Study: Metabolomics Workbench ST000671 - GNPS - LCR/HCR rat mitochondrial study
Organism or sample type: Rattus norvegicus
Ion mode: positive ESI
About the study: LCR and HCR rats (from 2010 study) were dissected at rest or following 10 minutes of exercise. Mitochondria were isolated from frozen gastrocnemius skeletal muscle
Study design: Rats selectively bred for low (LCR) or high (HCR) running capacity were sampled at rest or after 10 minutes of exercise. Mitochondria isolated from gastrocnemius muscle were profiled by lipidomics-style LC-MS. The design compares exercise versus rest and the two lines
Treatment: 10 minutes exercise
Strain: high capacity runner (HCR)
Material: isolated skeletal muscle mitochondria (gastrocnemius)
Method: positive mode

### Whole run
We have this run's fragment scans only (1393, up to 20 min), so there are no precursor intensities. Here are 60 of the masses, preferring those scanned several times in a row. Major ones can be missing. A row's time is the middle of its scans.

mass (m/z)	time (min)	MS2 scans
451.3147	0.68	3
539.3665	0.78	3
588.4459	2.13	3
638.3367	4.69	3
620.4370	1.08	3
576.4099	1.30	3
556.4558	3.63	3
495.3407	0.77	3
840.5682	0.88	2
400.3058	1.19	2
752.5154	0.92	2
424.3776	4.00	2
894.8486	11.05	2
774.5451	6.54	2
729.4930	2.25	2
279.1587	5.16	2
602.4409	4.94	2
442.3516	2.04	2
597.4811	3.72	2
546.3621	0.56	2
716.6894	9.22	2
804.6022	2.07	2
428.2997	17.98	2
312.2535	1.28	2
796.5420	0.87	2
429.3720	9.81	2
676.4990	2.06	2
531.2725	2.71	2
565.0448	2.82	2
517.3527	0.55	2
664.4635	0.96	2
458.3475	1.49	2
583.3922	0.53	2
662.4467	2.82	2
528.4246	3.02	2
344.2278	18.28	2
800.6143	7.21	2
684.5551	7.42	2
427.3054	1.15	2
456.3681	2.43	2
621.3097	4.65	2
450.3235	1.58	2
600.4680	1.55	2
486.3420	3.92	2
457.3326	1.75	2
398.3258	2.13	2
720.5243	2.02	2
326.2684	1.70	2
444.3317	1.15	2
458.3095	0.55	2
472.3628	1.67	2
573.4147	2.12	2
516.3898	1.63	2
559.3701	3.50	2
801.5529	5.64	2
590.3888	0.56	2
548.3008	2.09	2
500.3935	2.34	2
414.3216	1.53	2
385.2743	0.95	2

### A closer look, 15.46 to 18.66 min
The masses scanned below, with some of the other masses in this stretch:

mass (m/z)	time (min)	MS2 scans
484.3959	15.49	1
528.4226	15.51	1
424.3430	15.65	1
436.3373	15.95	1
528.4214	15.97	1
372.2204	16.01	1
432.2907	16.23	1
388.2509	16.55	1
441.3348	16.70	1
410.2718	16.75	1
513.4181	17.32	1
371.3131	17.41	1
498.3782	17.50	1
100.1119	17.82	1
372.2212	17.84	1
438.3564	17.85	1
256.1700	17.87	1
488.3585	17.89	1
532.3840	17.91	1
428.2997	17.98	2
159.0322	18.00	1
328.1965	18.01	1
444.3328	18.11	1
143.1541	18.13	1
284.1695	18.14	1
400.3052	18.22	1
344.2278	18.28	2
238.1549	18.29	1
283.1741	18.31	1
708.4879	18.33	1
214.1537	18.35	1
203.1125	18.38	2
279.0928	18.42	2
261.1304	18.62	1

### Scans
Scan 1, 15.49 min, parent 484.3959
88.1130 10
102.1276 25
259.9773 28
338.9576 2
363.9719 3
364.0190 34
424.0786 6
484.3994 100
Small ions: 102.1276 C6H16N+, 88.1130 C5H14N+. No confident formula. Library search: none.

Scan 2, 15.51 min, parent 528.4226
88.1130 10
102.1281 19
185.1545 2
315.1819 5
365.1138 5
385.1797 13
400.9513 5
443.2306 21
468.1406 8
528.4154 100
Small ions: 102.1281 C6H16N+, 88.1130 C5H14N+. No confident formula. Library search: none.

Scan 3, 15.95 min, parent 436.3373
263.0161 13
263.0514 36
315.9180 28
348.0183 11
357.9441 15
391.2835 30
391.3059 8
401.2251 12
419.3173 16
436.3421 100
No confident formula. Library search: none.

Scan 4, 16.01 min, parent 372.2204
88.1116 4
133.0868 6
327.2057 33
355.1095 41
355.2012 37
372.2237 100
Small ions: 133.0868 C6H13O3+, 88.1116 C5H14N+. No confident formula. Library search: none.

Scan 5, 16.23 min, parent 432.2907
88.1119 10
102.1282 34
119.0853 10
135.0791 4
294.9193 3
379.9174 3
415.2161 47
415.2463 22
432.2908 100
Small ions: 119.0853 C9H11+, 102.1282 C6H16N+, 88.1119 C5H14N+. No confident formula. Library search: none.

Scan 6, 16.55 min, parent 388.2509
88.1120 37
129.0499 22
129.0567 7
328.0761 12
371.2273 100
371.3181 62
Losses from the precursor: NH3 to 371.2273. Small ions: 88.1120 C5H14N+. No confident formula. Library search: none.

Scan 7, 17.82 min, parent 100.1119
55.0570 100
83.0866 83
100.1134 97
Best ion formula, uncertain: C6H14N+. A better scan would help confirm this.

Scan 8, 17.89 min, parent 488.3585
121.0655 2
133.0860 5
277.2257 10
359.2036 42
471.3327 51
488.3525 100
Likely CC(C)(C)CC(C)(C)c1ccc(OCCOCCOCCOCCOCCOCCO)cc1 (C26H46O7, [M+NH4]+). Likely class: Benzene and substituted derivatives. A better scan would help confirm this.
Fragment ions: 121.0655 C8H9O+; 471.3327 C26H47O7+ (NH3 lost)
Ranked candidates for C26H46O7 [M+NH4]+: CC(C)(C)CC(C)(C)c1ccc(OCCOCCOCCOCCOCCOCCO)cc1 (0.71); other (0.29)

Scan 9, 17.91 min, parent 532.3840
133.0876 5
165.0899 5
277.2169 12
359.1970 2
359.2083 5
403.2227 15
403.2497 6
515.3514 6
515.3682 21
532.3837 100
Best ion formula, uncertain: C28H54NO8+. The call may need more than this one scan.

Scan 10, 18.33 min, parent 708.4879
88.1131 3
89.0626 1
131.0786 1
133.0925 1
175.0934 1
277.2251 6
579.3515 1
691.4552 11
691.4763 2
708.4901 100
Best ion formula, uncertain: C36H70NO12+. A better scan would help confirm this.

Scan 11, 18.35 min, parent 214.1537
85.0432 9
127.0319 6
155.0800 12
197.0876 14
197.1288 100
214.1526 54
Losses from the precursor: NH3 to 197.1288, C3H9N to 155.0800. Ranked ion formulas (unconfirmed): C10H20N3O2+ 0.67. The first would be C10H19N3O2 as [M+H]+. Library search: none.

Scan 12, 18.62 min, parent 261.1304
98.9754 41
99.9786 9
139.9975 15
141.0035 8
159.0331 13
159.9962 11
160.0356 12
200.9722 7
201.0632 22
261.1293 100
Reads as calcium adduct ion (CaC10H25N2OS+).

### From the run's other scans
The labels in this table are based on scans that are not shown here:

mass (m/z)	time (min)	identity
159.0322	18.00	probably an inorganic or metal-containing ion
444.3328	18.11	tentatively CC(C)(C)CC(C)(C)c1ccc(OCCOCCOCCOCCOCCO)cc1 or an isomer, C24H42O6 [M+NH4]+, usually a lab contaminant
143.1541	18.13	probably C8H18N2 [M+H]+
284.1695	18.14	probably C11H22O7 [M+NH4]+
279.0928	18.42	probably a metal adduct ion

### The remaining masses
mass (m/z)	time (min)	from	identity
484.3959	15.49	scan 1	unknown
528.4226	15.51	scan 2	unknown
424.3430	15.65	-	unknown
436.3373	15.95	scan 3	unknown
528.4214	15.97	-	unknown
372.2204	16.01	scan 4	unknown
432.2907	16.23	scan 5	unknown
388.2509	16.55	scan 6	unknown
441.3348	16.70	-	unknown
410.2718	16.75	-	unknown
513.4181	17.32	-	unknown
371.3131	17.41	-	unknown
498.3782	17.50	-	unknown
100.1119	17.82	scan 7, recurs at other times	tentatively C6H14N+ (perhaps background, or a peak's tail)
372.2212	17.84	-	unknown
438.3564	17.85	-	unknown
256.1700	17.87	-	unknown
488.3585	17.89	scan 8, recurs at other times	likely CC(C)(C)CC(C)(C)c1ccc(OCCOCCOCCOCCOCCOCCO)cc1, C26H46O7 [M+NH4]+, usually a lab contaminant (perhaps background, or a peak's tail)
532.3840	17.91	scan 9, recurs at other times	tentatively C28H54NO8+ (perhaps background, or a peak's tail)
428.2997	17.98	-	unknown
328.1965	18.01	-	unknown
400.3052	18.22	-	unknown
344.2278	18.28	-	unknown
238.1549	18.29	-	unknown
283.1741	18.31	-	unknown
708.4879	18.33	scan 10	tentatively C36H70NO12+
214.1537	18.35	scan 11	unknown
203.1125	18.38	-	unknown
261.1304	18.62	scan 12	probably a calcium adduct ion